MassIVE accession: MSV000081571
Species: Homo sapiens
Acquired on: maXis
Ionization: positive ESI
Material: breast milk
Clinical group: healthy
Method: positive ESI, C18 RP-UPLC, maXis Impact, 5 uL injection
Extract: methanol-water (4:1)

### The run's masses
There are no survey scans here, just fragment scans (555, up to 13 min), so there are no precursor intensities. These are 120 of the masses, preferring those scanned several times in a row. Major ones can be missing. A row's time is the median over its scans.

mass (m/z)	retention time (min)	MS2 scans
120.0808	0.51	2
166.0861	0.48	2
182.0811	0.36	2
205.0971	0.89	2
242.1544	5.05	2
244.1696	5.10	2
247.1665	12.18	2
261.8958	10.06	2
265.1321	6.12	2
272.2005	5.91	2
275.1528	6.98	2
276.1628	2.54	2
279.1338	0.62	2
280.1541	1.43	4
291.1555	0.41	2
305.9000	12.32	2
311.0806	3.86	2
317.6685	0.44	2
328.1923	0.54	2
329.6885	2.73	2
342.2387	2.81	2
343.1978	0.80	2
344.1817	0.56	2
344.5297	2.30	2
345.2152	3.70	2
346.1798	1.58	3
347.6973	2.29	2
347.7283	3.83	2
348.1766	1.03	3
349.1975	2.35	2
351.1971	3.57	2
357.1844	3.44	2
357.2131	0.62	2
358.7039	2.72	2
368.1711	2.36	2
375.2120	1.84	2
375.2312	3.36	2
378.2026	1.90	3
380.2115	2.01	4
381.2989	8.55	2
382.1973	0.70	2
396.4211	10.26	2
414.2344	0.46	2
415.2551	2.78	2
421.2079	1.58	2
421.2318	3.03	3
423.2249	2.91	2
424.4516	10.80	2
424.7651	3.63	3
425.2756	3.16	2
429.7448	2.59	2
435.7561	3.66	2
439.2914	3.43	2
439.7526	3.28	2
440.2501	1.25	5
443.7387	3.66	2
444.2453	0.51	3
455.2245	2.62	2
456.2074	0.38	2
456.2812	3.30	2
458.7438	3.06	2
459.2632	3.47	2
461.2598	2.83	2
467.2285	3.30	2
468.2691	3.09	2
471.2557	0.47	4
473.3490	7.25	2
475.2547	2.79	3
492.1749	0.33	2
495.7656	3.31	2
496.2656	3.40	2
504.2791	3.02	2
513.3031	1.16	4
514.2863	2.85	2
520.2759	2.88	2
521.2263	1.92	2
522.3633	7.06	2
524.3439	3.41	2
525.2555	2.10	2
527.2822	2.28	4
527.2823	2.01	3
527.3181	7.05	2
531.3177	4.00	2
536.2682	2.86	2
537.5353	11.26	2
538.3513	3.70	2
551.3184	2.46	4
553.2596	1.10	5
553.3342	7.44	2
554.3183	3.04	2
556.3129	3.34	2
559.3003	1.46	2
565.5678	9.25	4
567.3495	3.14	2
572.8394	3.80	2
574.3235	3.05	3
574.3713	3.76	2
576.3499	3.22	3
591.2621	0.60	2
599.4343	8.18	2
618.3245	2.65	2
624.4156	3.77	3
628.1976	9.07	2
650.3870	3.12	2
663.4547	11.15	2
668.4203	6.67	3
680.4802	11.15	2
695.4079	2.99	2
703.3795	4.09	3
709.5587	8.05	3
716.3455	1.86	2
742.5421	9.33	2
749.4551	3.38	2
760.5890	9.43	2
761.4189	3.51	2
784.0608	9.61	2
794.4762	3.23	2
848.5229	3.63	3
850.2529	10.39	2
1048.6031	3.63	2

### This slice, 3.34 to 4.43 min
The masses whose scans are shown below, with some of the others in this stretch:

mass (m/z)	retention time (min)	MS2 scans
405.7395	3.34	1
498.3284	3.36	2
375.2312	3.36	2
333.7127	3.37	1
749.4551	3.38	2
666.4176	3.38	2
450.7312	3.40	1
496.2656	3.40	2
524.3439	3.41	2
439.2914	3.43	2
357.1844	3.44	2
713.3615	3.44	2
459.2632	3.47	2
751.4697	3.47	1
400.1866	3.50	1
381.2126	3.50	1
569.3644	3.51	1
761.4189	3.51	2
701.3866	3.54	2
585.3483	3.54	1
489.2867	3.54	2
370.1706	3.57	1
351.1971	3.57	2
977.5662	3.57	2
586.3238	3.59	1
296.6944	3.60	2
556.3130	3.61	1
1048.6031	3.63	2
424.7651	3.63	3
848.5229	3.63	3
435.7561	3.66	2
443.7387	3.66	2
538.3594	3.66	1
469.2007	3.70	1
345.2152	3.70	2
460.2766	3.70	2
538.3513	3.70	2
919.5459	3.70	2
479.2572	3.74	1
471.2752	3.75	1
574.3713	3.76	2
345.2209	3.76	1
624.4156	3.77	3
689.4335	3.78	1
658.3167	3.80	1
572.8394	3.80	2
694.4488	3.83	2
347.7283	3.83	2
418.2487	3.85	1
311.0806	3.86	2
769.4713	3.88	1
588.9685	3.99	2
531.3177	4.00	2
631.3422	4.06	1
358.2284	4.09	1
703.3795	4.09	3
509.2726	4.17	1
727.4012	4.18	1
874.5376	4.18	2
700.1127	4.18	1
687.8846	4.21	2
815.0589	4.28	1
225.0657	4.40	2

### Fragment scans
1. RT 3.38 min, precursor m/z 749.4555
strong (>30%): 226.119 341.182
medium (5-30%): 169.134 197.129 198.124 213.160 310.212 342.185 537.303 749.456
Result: Likely formula C36H60N8O9 ([M+H]+, ion C36H61N8O9+).
Assigned peaks: 749.456: C36H61N8O9+ (precursor); 537.303: C25H41N6O7+; 310.212: C16H28N3O3+; 226.119: C10H16N3O3+; 213.160: C11H21N2O2+; 198.124: C9H16N3O2+; 197.129: C10H17N2O2+; 169.134: C9H17N2O+

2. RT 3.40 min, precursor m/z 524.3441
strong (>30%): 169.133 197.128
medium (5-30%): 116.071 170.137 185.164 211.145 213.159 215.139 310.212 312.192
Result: Likely formula C26H45N5O6 ([M+H]+, ion C26H46N5O6+). Class: Polypeptides.
Possible structures for C26H45N5O6 [M+H]+ (probability): 0.45 CC(C)CC(NC(=O)C(N)C(C)C)C(=O)N1CCCC1C(=O)NC(C(=O)N1CCCC1C(=O)O)C(C)C; 0.05 CCC(C)C(NC(=O)C(N)C(C)C)C(=O)N1CCCC1C(=O)NC(C(=O)N1CCCC1C(=O)O)C(C)C (in silico); 0.50 other
Assigned peaks: 312.192: C15H26N3O4+; 310.212: C16H28N3O3+; 215.139: C10H19N2O3+; 213.159: C11H21N2O2+; 211.145: C11H19N2O2+; 197.128: C10H17N2O2+; 185.164: C10H21N2O+; 169.133: C9H17N2O+; 116.071: C5H10NO2+

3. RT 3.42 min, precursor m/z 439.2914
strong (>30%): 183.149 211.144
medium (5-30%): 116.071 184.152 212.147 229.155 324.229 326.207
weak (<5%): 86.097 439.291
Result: Likely formula C22H38N4O5 ([M+H]+, ion C22H39N4O5+). Class: Polypeptides.
Possible structures for C22H38N4O5 [M+H]+ (probability): 0.07 CC(C)CC(N)C(=O)N1CCCC1C(=O)NC(CC(C)C)C(=O)N1CCCC1C(=O)O (in silico); 0.04 CCC(C)C(N)C(=O)N1CCCC1C(=O)NC(CC(C)C)C(=O)N1CCCC1C(=O)O (in silico); 0.03 CCC(C)C(NC(=O)C1CCCN1C(=O)C(N)CC(C)C)C(=O)N1CCCC1C(=O)O (in silico); 0.86 other
Assigned peaks: 439.291: C22H39N4O5+ (precursor); 326.207: C16H28N3O4+; 324.229: C17H30N3O3+; 229.155: C11H21N2O3+; 211.144: C11H19N2O2+; 183.149: C10H19N2O+; 116.071: C5H10NO2+; 86.097: C5H12N+

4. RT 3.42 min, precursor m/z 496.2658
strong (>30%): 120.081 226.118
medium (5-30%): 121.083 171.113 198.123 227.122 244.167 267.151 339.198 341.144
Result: By mass alone: 171.113 C8H15N2O2+, 120.081 C8H10N+. Possible markers: 120.081 (phenylalanine immonium).

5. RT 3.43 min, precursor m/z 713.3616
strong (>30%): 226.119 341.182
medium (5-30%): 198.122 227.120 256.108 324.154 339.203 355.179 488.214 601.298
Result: Likely formula C34H48N8O9 ([M+H]+, ion C34H49N8O9+). Class: Polypeptides.
Assigned peaks: 601.298: C29H41N6O8+; 488.214: C23H30N5O7+; 256.108: C14H14N3O2+; 226.119: C10H16N3O3+; 198.122: C7H14N6O+•

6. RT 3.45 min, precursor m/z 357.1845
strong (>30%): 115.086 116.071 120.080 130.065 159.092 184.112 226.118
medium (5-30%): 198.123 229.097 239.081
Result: By mass alone: 159.092 C10H11N2+, 130.065 C9H8N+, 120.080 C8H10N+, 116.071 C5H10NO2+, 115.086 C5H11N2O+. Possible markers: 159.092 (tryptophan immonium), 130.065 (indole methylene), 120.080 (phenylalanine immonium).

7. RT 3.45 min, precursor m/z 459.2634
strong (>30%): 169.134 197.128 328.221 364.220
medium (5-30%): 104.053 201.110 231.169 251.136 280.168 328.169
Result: Likely formula C21H38N4O5S ([M+H]+, ion C21H39N4O5S+). Class: Carboxylic acids and derivatives.
Possible structures for C21H38N4O5S [M+H]+ (probability): 0.14 CSCCC(N)C(=O)N1CCCC1C(=O)NC(C(=O)NC(CC(C)C)C(=O)O)C(C)C (in silico); 0.09 CCC(C)C(NC(=O)C(NC(=O)C1CCCN1C(=O)C(N)CCSC)C(C)C)C(=O)O (in silico); 0.77 other
Assigned peaks: 328.169: C15H26N3O3S+; 280.168: C11H26N3O3S+; 251.136: C8H19N4O5+; 231.169: C11H23N2O3+; 197.128: C10H17N2O2+; 169.134: C9H17N2O+; 104.053: C4H10NS+

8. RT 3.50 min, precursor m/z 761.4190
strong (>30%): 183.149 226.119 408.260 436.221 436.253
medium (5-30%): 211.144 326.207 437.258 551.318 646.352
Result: Likely formula C36H56N8O10 ([M+H]+, ion C36H57N8O10+). Class: Polypeptides.
Assigned peaks: 551.318: C26H43N6O7+; 326.207: C16H28N3O4+; 226.119: C10H16N3O3+; 211.144: C11H19N2O2+; 183.149: C10H19N2O+

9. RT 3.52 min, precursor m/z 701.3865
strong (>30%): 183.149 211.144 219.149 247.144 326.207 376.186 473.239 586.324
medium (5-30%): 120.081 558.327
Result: By mass alone: 120.081 C8H10N+. Possible markers: 120.081 (phenylalanine immonium).

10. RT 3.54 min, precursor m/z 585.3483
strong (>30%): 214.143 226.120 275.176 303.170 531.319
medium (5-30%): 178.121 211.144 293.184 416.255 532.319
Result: Losses from the precursor: 3 H2O to 531.319.

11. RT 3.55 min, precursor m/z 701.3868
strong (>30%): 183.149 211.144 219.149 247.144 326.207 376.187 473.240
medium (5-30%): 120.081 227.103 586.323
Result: Candidate ion formulas, none certain: C41H51F2N4O4+, score 0.39; C38H52F3N4O5+, score 0.21. By mass alone: 120.081 C8H10N+. Possible markers: 120.081 (phenylalanine immonium).

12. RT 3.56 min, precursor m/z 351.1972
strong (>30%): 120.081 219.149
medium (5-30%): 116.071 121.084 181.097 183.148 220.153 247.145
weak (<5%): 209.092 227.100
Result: By mass alone: 120.081 C8H10N+, 116.071 C5H10NO2+. Possible markers: 120.081 (phenylalanine immonium).

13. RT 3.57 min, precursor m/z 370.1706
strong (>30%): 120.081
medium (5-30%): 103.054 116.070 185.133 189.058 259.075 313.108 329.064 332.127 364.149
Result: Candidate ion formulas, none certain: C14H28NO10+, score 0.15. By mass alone: 120.081 C8H10N+, 116.070 C5H10NO2+, 103.054 C8H7+. Possible markers: 120.081 (phenylalanine immonium).

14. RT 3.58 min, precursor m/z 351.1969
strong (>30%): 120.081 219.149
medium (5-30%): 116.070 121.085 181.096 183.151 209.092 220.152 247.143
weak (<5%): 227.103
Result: By mass alone: 120.081 C8H10N+, 116.070 C5H10NO2+. Possible markers: 120.081 (phenylalanine immonium).

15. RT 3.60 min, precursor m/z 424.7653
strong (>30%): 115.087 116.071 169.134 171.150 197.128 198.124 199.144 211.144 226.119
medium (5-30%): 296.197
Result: By mass alone: 171.150 C9H19N2O+, 116.071 C5H10NO2+, 115.087 C5H11N2O+.

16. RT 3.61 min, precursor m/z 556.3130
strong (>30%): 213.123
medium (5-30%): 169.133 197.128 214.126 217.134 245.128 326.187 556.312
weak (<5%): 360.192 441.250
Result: Likely formula C29H41N5O6 ([M+H]+, ion C29H42N5O6+). Class: Polypeptides.
Possible structures for C29H41N5O6 [M+H]+ (probability): 0.21 CC(C)C(N)C(=O)N1CCCC1C(=O)NC(Cc1ccccc1)C(=O)N1CCCC1C(=O)N1CCCC1C(=O)O (in silico); 0.79 other
Assigned peaks: 556.312: C29H42N5O6+ (precursor); 441.250: C24H33N4O4+; 360.192: C19H26N3O4+; 326.187: C19H24N3O2+; 245.128: C14H17N2O2+; 217.134: C13H17N2O+; 213.123: C10H17N2O3+; 197.128: C10H17N2O2+; 169.133: C9H17N2O+

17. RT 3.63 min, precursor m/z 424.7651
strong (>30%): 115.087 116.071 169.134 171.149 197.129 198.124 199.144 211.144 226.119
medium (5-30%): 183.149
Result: By mass alone: 116.071 C5H10NO2+, 115.087 C5H11N2O+.

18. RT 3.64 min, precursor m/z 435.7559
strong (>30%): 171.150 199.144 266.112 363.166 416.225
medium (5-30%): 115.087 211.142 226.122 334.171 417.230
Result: By mass alone: 171.150 C9H19N2O+, 115.087 C5H11N2O+.

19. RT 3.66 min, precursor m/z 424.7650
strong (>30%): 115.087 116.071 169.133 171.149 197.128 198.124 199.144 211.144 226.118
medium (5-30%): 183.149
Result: By mass alone: 116.071 C5H10NO2+, 115.087 C5H11N2O+.

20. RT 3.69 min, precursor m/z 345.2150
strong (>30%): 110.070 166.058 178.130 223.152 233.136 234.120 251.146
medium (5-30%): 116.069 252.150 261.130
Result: No confident match or formula.

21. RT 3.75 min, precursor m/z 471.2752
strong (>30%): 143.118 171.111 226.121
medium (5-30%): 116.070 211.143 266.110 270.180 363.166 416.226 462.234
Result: By mass alone: 116.070 C5H10NO2+.

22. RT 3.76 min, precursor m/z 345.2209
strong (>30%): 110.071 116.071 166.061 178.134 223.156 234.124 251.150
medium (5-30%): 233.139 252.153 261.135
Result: Probably not a sample metabolite as such: magnesium adduct ion, MgC13H34N2O5Na+.

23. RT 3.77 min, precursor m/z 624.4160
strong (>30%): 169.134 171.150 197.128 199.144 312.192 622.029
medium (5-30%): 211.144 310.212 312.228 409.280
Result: By mass alone: 171.150 C9H19N2O+, 169.134 C9H17N2O+.

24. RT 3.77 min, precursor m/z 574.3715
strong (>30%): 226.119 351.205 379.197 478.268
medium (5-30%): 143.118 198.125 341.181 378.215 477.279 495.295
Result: Unknown.

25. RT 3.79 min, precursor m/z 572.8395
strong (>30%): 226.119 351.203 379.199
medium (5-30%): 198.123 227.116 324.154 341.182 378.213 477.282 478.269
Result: No annotation.

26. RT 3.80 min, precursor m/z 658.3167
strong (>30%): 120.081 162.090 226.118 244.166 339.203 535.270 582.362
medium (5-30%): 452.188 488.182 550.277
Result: By mass alone: 120.081 C8H10N+. Possible markers: 120.081 (phenylalanine immonium).

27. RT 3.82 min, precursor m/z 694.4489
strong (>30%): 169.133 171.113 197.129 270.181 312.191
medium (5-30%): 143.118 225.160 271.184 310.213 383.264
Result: Likely formula C34H59N7O8 ([M+H]+, ion C34H60N7O8+). Class: Polypeptides.
Assigned peaks: 312.191: C15H26N3O4+; 310.213: C16H28N3O3+; 270.181: C13H24N3O3+; 225.160: C12H21N2O2+; 197.129: C10H17N2O2+; 171.113: C8H15N2O2+; 169.133: C9H17N2O+; 143.118: C7H15N2O+

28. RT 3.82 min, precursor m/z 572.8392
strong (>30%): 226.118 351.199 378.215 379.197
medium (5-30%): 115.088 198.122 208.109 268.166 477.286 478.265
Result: Not annotated.

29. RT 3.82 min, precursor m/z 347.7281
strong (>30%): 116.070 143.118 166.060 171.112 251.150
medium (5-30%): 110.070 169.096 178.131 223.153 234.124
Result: By mass alone: 143.118 C7H15N2O+, 116.070 C5H10NO2+.

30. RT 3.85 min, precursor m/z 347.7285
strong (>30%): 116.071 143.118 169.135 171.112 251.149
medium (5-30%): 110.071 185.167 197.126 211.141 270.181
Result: By mass alone: 116.071 C5H10NO2+, 110.071 C5H8N3+. Possible markers: 110.071 (histidine immonium).

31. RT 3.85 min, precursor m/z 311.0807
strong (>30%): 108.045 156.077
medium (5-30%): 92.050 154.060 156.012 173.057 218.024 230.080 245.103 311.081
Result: Likely Sulfadimethoxine, COc1cc(NS(=O)(=O)c2ccc(N)cc2)nc(OC)n1 (C12H14N4O4S, [M+H]+). Class: Benzene and substituted derivatives.
Possible structures for C12H14N4O4S [M+H]+ (probability): 0.78 Sulfadimethoxine, COc1cc(NS(=O)(=O)c2ccc(N)cc2)nc(OC)n1; 0.09 sulphamoprine, COc1cc(OC)nc(NS(=O)(=O)c2ccc(N)cc2)n1; 0.05 Sulfadoxine, COc1ncnc(NS(=O)(=O)c2ccc(N)cc2)c1OC; 0.08 other
Assigned peaks: 311.081: C12H15N4O4S+ (precursor); 245.103: C12H13N4O2+ (H2O2S lost); 218.024: C6H8N3O4S+ (*S(=O)(=O)Nc1cc(OC)nc(OC)n1); 156.077: C6H10N3O2+ (*Nc1cc(OC)nc(OC)n1); 156.012: C6H6NO2S+ (*S(=O)(=O)c1ccc(N)cc1); 108.045: C6H6NO+; 92.050: C6H6N+ (*c1ccc(N)cc1)

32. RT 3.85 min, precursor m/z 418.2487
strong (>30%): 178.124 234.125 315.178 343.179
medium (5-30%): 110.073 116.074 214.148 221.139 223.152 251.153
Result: Tentative composition C26H32N3O2+.

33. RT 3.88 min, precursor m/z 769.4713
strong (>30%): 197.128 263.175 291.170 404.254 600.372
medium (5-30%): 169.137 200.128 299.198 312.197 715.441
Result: Losses from the precursor: 3 H2O to 715.441.

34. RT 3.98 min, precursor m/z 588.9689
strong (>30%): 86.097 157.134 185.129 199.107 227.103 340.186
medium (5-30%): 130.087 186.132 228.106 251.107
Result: By mass alone: 157.134 C8H17N2O+, 86.097 C5H12N+. Possible markers: 86.097 (leucine or isoleucine immonium).

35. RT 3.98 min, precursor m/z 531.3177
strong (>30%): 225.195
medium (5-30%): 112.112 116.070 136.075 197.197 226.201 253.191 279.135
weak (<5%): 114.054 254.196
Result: Tentative composition C28H43N4O6+.
Assigned peaks: 279.135: C14H19N2O4+; 253.191: C14H25N2O2+; 225.195: C13H25N2O+; 136.075: C8H10NO+; 116.070: C5H10NO2+; 112.112: C7H14N+

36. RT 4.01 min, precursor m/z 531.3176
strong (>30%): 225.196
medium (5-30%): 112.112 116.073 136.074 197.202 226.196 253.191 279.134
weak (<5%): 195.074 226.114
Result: Tentative composition C28H43N4O6+.
Assigned peaks: 279.134: C14H19N2O4+; 253.191: C14H25N2O2+; 225.196: C13H25N2O+; 197.202: C12H25N2+; 112.112: C7H14N+

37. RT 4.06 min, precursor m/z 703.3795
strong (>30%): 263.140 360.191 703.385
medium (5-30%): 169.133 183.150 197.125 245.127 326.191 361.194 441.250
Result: Candidate ion formulas, none certain: C37H55N2O11+, score 0.10.

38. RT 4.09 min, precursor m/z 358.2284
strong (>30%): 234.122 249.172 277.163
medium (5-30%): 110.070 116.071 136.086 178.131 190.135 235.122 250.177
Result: By mass alone: 136.086 C7H10N3+, 116.071 C5H10NO2+.

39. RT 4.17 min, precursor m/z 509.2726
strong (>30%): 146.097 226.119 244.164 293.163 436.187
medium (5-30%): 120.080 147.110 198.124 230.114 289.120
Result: By mass alone: 146.097 C10H12N+, 120.080 C8H10N+.

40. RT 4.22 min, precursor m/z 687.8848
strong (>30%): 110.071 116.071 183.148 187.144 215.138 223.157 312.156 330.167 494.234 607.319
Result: By mass alone: 116.071 C5H10NO2+, 110.071 C5H8N3+. Possible markers: 110.071 (histidine immonium).

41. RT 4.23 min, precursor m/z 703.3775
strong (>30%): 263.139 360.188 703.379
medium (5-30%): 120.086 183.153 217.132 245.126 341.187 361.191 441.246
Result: Not annotated.

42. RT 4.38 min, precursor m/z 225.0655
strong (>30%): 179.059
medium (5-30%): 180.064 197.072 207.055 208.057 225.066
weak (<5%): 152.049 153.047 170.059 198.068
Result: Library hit: phenazine-1-carboxylic acid; C13H8N2O2; [M+H]+; O=C(O)c1cccc2nc3ccccc3nc12. Belongs to Organoheterocyclic compounds > Diazanaphthalenes.
Assigned peaks: 225.066: C13H9N2O2+ (precursor); 207.055: C13H7N2O+ (H2O lost); 197.072: C12H9N2O+ (CO lost); 179.059: C12H7N2+ (CH2O2 lost); 170.059: C11H8NO+ (C2HNO lost); 152.049: C11H6N+ (C2H3NO2 lost)

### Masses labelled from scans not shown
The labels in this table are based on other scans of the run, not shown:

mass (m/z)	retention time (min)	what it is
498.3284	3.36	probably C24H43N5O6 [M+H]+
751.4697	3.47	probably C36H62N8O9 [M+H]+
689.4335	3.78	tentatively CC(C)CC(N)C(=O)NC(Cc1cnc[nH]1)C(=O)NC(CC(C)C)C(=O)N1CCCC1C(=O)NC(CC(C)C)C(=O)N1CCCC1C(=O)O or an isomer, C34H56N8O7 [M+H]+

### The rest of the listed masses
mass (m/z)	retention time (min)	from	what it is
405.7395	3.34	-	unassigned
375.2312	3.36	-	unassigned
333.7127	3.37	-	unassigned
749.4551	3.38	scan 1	probably C36H60N8O9 [M+H]+
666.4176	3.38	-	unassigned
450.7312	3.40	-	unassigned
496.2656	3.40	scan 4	unassigned
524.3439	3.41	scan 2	probably C26H45N5O6 [M+H]+
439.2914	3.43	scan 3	probably C22H38N4O5 [M+H]+
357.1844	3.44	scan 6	unassigned
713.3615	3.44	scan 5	probably C34H48N8O9 [M+H]+
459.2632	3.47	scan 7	probably C21H38N4O5S [M+H]+
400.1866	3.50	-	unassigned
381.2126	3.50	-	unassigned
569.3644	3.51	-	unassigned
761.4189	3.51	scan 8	probably C36H56N8O10 [M+H]+
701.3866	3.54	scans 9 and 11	unassigned
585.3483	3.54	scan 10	unassigned
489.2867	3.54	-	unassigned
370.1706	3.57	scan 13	unassigned
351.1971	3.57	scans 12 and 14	unassigned
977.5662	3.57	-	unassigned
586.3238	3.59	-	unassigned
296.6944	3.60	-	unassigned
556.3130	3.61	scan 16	probably C29H41N5O6 [M+H]+
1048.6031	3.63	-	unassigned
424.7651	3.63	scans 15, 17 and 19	unassigned
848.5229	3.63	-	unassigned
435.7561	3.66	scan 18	unassigned
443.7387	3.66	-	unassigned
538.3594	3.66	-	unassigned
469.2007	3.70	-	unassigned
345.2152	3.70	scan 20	unassigned
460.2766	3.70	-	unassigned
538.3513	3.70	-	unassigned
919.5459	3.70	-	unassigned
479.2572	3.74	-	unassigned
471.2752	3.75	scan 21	unassigned
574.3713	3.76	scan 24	unassigned
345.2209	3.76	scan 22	probably a magnesium adduct ion
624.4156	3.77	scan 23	unassigned
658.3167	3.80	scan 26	unassigned
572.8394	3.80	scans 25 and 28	unassigned
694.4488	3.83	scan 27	probably C34H59N7O8 [M+H]+
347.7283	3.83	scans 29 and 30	unassigned
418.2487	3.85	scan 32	tentatively C26H32N3O2+
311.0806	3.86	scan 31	likely Sulfadimethoxine, C12H14N4O4S [M+H]+, often an added standard
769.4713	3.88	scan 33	unassigned
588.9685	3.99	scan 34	unassigned
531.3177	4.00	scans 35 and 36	tentatively C28H43N4O6+
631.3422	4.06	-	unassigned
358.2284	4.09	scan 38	unassigned
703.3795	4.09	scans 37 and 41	unassigned
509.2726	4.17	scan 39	unassigned
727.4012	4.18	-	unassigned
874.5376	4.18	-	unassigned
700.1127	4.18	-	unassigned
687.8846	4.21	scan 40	unassigned
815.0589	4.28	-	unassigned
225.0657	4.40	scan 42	putatively phenazine-1-carboxylic acid, C13H8N2O2 [M+H]+